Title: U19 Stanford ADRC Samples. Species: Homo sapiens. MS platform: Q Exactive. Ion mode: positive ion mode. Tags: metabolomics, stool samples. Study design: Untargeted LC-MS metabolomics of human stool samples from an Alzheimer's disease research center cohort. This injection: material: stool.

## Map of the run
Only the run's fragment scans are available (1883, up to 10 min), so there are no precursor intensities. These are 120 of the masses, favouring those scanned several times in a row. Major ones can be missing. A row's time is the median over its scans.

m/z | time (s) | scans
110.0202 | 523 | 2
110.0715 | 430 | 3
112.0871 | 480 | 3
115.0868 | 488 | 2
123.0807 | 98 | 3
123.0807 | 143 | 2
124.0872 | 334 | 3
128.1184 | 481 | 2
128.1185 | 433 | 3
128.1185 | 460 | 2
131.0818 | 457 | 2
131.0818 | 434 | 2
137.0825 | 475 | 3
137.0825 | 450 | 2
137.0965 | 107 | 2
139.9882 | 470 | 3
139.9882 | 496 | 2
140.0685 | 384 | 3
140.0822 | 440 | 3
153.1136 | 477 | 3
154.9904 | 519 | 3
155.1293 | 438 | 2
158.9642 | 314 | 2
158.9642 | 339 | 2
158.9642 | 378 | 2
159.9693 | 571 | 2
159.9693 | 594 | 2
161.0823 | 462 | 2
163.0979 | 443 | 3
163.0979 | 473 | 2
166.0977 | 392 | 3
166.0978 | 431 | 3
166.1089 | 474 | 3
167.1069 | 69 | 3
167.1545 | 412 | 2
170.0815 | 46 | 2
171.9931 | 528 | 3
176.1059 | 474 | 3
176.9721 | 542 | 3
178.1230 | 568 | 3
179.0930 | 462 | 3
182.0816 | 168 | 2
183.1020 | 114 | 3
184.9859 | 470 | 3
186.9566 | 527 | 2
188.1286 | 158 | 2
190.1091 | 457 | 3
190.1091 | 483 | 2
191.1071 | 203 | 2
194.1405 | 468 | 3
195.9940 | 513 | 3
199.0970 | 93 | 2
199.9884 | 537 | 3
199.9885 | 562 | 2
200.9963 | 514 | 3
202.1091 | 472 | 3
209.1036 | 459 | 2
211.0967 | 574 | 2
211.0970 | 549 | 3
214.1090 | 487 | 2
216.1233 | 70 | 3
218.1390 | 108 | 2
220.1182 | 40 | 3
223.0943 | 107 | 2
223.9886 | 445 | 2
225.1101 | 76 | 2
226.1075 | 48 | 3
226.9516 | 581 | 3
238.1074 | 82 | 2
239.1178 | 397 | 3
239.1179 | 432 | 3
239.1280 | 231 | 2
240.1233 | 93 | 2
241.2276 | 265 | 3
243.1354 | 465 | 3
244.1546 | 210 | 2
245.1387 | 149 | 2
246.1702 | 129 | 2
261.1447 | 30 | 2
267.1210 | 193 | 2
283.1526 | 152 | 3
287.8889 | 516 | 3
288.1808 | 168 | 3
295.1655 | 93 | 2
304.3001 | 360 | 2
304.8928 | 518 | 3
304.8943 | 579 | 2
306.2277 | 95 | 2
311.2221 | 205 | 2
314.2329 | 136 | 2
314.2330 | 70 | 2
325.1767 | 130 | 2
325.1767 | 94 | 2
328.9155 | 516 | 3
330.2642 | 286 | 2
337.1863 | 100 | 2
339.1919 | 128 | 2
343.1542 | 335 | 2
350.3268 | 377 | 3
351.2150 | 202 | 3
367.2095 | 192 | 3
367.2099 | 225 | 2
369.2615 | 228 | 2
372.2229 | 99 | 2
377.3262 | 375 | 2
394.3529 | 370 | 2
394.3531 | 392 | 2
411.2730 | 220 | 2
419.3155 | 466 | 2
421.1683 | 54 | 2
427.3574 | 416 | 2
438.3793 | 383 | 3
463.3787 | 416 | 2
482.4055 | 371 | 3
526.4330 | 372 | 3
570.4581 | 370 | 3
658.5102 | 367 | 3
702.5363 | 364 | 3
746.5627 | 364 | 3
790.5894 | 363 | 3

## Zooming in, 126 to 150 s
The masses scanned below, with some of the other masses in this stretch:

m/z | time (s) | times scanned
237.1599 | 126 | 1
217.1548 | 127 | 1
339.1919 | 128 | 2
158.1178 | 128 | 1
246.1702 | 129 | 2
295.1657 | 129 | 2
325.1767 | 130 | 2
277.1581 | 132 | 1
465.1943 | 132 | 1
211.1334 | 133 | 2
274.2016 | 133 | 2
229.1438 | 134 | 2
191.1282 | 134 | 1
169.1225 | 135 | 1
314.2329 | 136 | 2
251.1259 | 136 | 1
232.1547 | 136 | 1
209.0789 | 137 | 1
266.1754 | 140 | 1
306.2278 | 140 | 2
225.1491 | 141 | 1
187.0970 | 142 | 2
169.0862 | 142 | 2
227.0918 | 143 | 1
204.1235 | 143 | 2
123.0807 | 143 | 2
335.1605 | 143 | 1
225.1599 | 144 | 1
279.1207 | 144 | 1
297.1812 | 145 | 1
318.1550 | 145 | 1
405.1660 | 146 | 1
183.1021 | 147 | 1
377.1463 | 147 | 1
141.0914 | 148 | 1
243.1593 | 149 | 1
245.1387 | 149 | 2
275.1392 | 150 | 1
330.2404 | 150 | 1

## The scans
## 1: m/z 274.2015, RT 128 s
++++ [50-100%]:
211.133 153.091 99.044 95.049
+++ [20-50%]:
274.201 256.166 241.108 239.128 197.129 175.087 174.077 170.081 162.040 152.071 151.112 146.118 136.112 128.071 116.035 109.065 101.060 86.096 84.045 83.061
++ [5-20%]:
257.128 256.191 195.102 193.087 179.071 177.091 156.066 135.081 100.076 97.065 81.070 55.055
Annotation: Best ion formula, uncertain: C14H28NO4+. Confidence 0.65.
Peaks: m/z 55.055 C4H7+; m/z 81.070 C6H9+; m/z 84.045 C4H6NO+; m/z 86.096 C5H12N+; m/z 95.049 C6H7O+; m/z 97.065 C6H9O+; m/z 99.044 C5H7O2+; m/z 100.076 C5H10NO+; m/z 101.060 C5H9O2+; m/z 109.065 C7H9O+; m/z 116.035 C4H6NO3+; m/z 128.071 C6H10NO2+; m/z 135.081 C9H11O+; m/z 136.112 C9H14N+; m/z 146.118 C7H16NO2+; m/z 174.077 C7H12NO4+; m/z 211.133 C12H19O3+; m/z 256.191 C14H26NO3+ (loss of H2O); m/z 274.201 C14H28NO4+ precursor

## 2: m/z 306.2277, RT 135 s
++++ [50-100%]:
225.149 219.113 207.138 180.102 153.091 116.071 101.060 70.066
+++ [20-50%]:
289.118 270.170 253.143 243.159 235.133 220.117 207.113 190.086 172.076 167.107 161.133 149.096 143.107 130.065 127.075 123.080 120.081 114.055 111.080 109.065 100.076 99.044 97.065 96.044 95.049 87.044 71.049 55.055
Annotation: Best ion formula, uncertain: C15H32NO5+. This scan alone may not settle the call. Confidence 0.72.
Peaks: m/z 55.055 C4H7+; m/z 71.049 C4H7O+; m/z 87.044 C4H7O2+; m/z 95.049 C6H7O+; m/z 97.065 C6H9O+; m/z 99.044 C5H7O2+; m/z 101.060 C5H9O2+; m/z 109.065 C7H9O+; m/z 111.080 C7H11O+; m/z 123.080 C8H11O+; m/z 127.075 C7H11O2+; m/z 143.107 C8H15O2+; m/z 149.096 C10H13O+; m/z 153.091 C9H13O2+; m/z 161.133 C12H17+; m/z 167.107 C10H15O2+; m/z 207.138 C13H19O2+; m/z 225.149 C13H21O3+; m/z 243.159 C13H23O4+

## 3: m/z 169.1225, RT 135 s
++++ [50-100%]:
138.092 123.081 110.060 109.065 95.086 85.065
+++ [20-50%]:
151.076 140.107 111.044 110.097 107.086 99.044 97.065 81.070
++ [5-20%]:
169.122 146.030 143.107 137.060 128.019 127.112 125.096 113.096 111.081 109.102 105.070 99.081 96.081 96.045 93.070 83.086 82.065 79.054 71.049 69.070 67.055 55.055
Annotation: Composition C10H17O2+; not identified further. Confidence 1.00.
Peaks: m/z 55.055 C4H7+; m/z 67.055 C5H7+; m/z 69.070 C5H9+; m/z 71.049 C4H7O+ (loss of C6H10O); m/z 79.054 C6H7+ (loss of C4H10O2); m/z 81.070 C6H9+ (loss of C4H8O2); m/z 83.086 C6H11+ (loss of C4H6O2); m/z 85.065 C5H9O+ (loss of C5H8O); m/z 93.070 C7H9+ (loss of C3H8O2); m/z 95.086 C7H11+ (loss of C3H6O2); m/z 97.065 C6H9O+ (loss of C4H8O); m/z 99.044 C5H7O2+ (loss of C5H10); m/z 99.081 C6H11O+ (loss of C4H6O); m/z 105.070 C8H9+; m/z 107.086 C8H11+ (loss of C2H6O2); m/z 109.065 C7H9O+ (loss of C3H8O); m/z 109.102 C8H13+ (loss of C2H4O2); m/z 111.044 C6H7O2+ (loss of C4H10); m/z 111.081 C7H11O+ (loss of C3H6O); m/z 113.096 C7H13O+ (loss of C3H4O); m/z 123.081 C8H11O+ (loss of C2H6O); m/z 125.096 C8H13O+ (loss of C2H4O); m/z 127.112 C8H15O+ (loss of C2H2O); m/z 143.107 C8H15O2+ (loss of C2H2); m/z 169.122 C10H17O2+ precursor

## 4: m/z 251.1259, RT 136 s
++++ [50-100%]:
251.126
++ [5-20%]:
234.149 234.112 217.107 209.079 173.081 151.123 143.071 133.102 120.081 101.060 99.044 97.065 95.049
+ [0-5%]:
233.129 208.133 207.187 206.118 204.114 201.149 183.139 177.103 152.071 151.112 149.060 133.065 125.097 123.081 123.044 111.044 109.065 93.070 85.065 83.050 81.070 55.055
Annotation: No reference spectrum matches. Formula: undetermined. Precursor loses C3H6 to 209.079. Fragments with one fitting formula: 151.112 C10H15O+, 143.071 C7H11O3+, 125.097 C8H13O+, 123.081 C8H11O+, 120.081 C8H10N+, 111.044 C6H7O2+, 109.065 C7H9O+, 101.060 C5H9O2+, 99.044 C5H7O2+, 97.065 C6H9O+, 95.049 C6H7O+, 93.070 C7H9+, 85.065 C5H9O+, 83.050 C5H7O+, 81.070 C6H9+, 55.055 C4H7+. Often a marker: 120.081 (phenylalanine immonium); isomers are possible.

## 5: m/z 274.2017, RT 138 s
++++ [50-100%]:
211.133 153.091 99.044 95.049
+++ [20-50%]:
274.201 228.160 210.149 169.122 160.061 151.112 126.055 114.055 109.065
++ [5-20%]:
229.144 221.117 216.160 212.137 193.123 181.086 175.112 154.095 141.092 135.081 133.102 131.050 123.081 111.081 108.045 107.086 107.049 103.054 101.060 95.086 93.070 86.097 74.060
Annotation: Best ion formula, uncertain: C14H28NO4+. Confidence 0.69.
Peaks: m/z 93.070 C7H9+; m/z 95.049 C6H7O+; m/z 95.086 C7H11+; m/z 99.044 C5H7O2+; m/z 101.060 C5H9O2+; m/z 103.054 C8H7+; m/z 107.049 C7H7O+; m/z 107.086 C8H11+; m/z 109.065 C7H9O+; m/z 111.081 C7H11O+; m/z 123.081 C8H11O+; m/z 131.050 C9H7O+; m/z 133.102 C10H13+; m/z 135.081 C9H11O+; m/z 141.092 C8H13O2+; m/z 160.061 C6H10NO4+; m/z 169.122 C10H17O2+; m/z 175.112 C12H15O+; m/z 193.123 C12H17O2+; m/z 210.149 C12H20NO2+; m/z 211.133 C12H19O3+; m/z 216.160 C11H22NO3+ (loss of C3H6O); m/z 228.160 C12H22NO3+ (loss of C2H6O); m/z 229.144 C12H21O4+ (loss of C2H7N); m/z 274.201 C14H28NO4+ precursor

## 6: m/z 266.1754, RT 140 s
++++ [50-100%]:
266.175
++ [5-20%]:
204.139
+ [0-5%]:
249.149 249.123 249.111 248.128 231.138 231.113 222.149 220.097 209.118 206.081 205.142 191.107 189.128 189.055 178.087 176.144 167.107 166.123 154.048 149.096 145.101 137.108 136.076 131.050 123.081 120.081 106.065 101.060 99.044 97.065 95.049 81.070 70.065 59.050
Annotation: Composition C15H24NO3+; not identified further. Confidence 1.00.
Peaks: m/z 59.050 C3H7O+; m/z 70.065 C4H8N+; m/z 81.070 C6H9+; m/z 95.049 C6H7O+; m/z 97.065 C6H9O+; m/z 99.044 C5H7O2+; m/z 101.060 C5H9O2+; m/z 106.065 C7H8N+; m/z 120.081 C8H10N+; m/z 123.081 C8H11O+; m/z 131.050 C9H7O+; m/z 136.076 C8H10NO+; m/z 145.101 C11H13+; m/z 149.096 C10H13O+; m/z 166.123 C10H16NO+; m/z 167.107 C10H15O2+ (loss of C5H9NO); m/z 176.144 C12H18N+ (loss of C3H6O3); m/z 178.087 C10H12NO2+ (loss of C5H12O); m/z 189.128 C13H17O+ (loss of C2H7NO2); m/z 191.107 C12H15O2+ (loss of C3H9NO); m/z 204.139 C13H18NO+ (loss of C2H6O2); m/z 209.118 C12H17O3+ (loss of C3H7N); m/z 222.149 C13H20NO2+ (loss of C2H4O); m/z 231.138 C15H19O2+ (loss of H2O + NH3); m/z 249.149 C15H21O3+ (loss of NH3); m/z 266.175 C15H24NO3+ precursor

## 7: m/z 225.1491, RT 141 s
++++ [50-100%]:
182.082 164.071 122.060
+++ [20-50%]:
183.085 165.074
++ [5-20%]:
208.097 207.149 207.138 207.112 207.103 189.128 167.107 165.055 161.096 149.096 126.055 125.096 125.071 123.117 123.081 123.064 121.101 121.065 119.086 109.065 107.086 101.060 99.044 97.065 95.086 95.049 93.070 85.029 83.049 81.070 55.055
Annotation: C13H21O3+; most likely C13H20O3 as [M+H]+. No structure assigned. Much of the strong signal is not assigned to this ion.

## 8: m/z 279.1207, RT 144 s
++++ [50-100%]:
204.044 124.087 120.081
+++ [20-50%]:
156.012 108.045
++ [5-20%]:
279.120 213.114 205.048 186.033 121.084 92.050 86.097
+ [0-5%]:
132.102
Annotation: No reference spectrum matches. Formula: undetermined. Fragments with one fitting formula: 124.087 C6H10N3+, 120.081 C8H10N+, 108.045 C6H6NO+, 92.050 C6H6N+, 86.097 C5H12N+. Often a marker: 120.081 (phenylalanine immonium); isomers are possible.

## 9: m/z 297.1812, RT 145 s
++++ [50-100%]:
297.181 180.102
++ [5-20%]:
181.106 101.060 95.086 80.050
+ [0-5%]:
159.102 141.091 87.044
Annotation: Best ion formula, uncertain: C15H25N2O4+. This scan alone may not settle the call. Confidence 0.73.
Peaks: m/z 80.050 C5H6N+; m/z 87.044 C4H7O2+; m/z 95.086 C7H11+; m/z 101.060 C5H9O2+; m/z 141.091 C8H13O2+; m/z 159.102 C8H15O3+; m/z 180.102 C10H14NO2+; m/z 297.181 C15H25N2O4+ precursor

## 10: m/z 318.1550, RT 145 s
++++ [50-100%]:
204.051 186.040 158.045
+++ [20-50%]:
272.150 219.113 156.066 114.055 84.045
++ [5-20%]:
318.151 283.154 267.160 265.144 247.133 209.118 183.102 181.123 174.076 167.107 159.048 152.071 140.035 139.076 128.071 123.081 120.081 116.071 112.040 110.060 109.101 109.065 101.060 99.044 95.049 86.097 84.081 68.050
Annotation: C14H24NO7+; most likely C14H23NO7 as [M+H]+. No structure assigned. Confidence 0.95. Likely class: Carboxylic acids and derivatives.
Peaks: m/z 68.050 C4H6N+; m/z 84.045 C4H6NO+; m/z 84.081 C5H10N+; m/z 86.097 C5H12N+; m/z 95.049 C6H7O+; m/z 99.044 C5H7O2+; m/z 101.060 C5H9O2+; m/z 109.065 C7H9O+; m/z 109.101 C8H13+; m/z 110.060 C6H8NO+; m/z 112.040 C5H6NO2+; m/z 114.055 C5H8NO2+; m/z 116.071 C5H10NO2+; m/z 120.081 C8H10N+; m/z 123.081 C8H11O+; m/z 128.071 C6H10NO2+; m/z 139.076 C8H11O2+; m/z 140.035 C6H6NO3+; m/z 152.071 C8H10NO2+; m/z 156.066 C7H10NO3+; m/z 158.045 C6H8NO4+; m/z 167.107 C10H15O2+; m/z 174.076 C7H12NO4+; m/z 181.123 C11H17O2+; m/z 183.102 C10H15O3+; m/z 186.040 C7H8NO5+; m/z 204.051 C7H10NO6+; m/z 209.118 C12H17O3+; m/z 272.150 C13H22NO5+ (loss of CH2O2)

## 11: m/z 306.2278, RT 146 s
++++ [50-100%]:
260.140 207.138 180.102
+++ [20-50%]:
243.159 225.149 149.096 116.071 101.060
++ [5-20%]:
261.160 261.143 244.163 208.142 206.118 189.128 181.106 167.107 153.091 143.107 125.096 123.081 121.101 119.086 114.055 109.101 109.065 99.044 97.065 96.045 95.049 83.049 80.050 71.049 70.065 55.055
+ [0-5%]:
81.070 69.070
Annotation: Best ion formula, uncertain: C15H32NO5+. This scan alone may not settle the call. Confidence 0.79.
Peaks: m/z 55.055 C4H7+; m/z 69.070 C5H9+; m/z 71.049 C4H7O+; m/z 81.070 C6H9+; m/z 83.049 C5H7O+; m/z 95.049 C6H7O+; m/z 97.065 C6H9O+; m/z 99.044 C5H7O2+; m/z 101.060 C5H9O2+; m/z 109.065 C7H9O+; m/z 109.101 C8H13+; m/z 119.086 C9H11+; m/z 121.101 C9H13+; m/z 123.081 C8H11O+; m/z 125.096 C8H13O+; m/z 143.107 C8H15O2+; m/z 149.096 C10H13O+; m/z 153.091 C9H13O2+; m/z 167.107 C10H15O2+; m/z 189.128 C13H17O+; m/z 207.138 C13H19O2+; m/z 225.149 C13H21O3+; m/z 243.159 C13H23O4+

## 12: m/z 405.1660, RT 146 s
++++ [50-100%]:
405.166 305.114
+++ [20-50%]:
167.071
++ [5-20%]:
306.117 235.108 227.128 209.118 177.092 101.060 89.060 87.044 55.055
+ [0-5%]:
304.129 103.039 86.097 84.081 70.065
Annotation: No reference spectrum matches. Tentative formulas, best first: C20H25N2O7+, score 0.59. If right, neutral C20H24N2O7, [M+H]+. If C20H25N2O7+: fragment formulas: 305.114 C15H17N2O5+, 235.108 C12H15N2O3+, 227.128 C12H19O4+, 209.118 C12H17O3+, 177.092 C11H13O2+, 167.071 C9H11O3+, 103.039 C4H7O3+, 101.060 C5H9O2+, 89.060 C4H9O2+, 87.044 C4H7O2+, 86.097 C5H12N+, 84.081 C5H10N+, 70.065 C4H8N+, 55.055 C4H7+.

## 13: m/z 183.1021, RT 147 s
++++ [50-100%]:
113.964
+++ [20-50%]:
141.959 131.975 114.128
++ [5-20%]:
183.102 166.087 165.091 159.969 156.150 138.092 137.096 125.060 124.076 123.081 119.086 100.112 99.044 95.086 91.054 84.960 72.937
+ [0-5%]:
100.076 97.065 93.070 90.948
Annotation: Best ion formula, uncertain: C10H15O3+. Much of the strong signal is not assigned to this ion.

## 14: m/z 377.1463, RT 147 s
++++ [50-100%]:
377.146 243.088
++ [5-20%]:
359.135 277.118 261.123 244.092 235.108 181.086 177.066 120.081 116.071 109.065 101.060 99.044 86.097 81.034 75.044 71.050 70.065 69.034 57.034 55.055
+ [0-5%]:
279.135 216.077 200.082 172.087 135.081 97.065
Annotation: [M+H]+ of C17H20N4O6. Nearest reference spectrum Riboflavin, Cc1cc2nc3c(=O)[nH]c(=O)nc-3n(CC(O)C(O)C(O)CO)c2cc1C; the fit is partial, so an isomer is as likely.
Peaks: m/z 57.034 C3H5O+; m/z 69.034 C4H5O+; m/z 71.050 C4H7O+; m/z 75.044 C3H7O2+; m/z 81.034 C5H5O+; m/z 99.044 C5H7O2+; m/z 172.087 C10H10N3+; m/z 200.082 C11H10N3O+; m/z 216.077 C11H10N3O2+; m/z 359.135 C17H19N4O5+ (loss of H2O); m/z 377.146 C17H21N4O6+ precursor

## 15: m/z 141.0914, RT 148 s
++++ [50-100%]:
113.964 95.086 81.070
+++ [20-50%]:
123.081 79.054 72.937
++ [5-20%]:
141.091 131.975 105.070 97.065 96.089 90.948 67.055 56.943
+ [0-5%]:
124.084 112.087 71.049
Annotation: Composition C8H13O2+; not identified further. Confidence 1.00.
Peaks: m/z 67.055 C5H7+ (loss of C3H6O2); m/z 71.049 C4H7O+ (loss of C4H6O); m/z 79.054 C6H7+ (loss of C2H6O2); m/z 81.070 C6H9+ (loss of C2H4O2); m/z 95.086 C7H11+ (loss of CH2O2); m/z 97.065 C6H9O+ (loss of C2H4O); m/z 105.070 C8H9+ (loss of 2 H2O); m/z 123.081 C8H11O+ (loss of H2O); m/z 141.091 C8H13O2+ precursor

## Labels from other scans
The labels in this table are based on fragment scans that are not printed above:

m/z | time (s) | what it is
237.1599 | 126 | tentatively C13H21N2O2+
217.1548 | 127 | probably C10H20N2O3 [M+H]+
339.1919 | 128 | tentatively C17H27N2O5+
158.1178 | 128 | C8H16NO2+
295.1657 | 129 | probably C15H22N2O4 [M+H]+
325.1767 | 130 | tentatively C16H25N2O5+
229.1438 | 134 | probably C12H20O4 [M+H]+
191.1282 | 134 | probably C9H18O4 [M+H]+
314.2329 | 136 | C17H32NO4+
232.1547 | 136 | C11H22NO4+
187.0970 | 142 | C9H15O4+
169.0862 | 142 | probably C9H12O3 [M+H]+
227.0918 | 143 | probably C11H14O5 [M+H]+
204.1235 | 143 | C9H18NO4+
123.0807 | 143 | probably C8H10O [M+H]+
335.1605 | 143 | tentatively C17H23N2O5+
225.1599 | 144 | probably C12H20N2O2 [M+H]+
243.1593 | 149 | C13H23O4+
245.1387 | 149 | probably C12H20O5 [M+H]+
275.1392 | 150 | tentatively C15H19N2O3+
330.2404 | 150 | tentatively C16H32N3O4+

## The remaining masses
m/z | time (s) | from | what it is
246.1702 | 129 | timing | probably [M+NH4]+ of the molecule that gives 229.1438 (C12H20O4)
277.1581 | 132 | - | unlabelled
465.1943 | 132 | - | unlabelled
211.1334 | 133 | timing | probably [M+H-H2O]+ of the molecule that gives 229.1438 (C12H20O4)
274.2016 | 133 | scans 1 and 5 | tentatively C14H28NO4+
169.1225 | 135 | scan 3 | C10H17O2+
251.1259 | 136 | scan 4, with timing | probably [M+Na]+ of the molecule that gives 229.1438 (C12H20O4)
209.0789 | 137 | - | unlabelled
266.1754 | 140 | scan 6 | C15H24NO3+
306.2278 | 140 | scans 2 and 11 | tentatively C15H32NO5+
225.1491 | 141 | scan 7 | probably C13H20O3 [M+H]+ (the spectrum may be mixed)
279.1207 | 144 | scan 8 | unlabelled
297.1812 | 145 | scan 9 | tentatively C15H25N2O4+
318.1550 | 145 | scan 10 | probably C14H23NO7 [M+H]+
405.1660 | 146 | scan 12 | unlabelled
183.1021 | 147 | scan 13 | tentatively C10H15O3+ (the spectrum may be mixed)
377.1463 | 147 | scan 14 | tentatively Riboflavin or an isomer, C17H20N4O6 [M+H]+
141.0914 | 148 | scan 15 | C8H13O2+

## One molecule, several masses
- At 134 s, 4 masses probably come from one molecule, C12H20O4: 229.1438 [M+H]+, 251.1259 [M+Na]+, 246.1702 [M+NH4]+ and 211.1334 [M+H-H2O]+.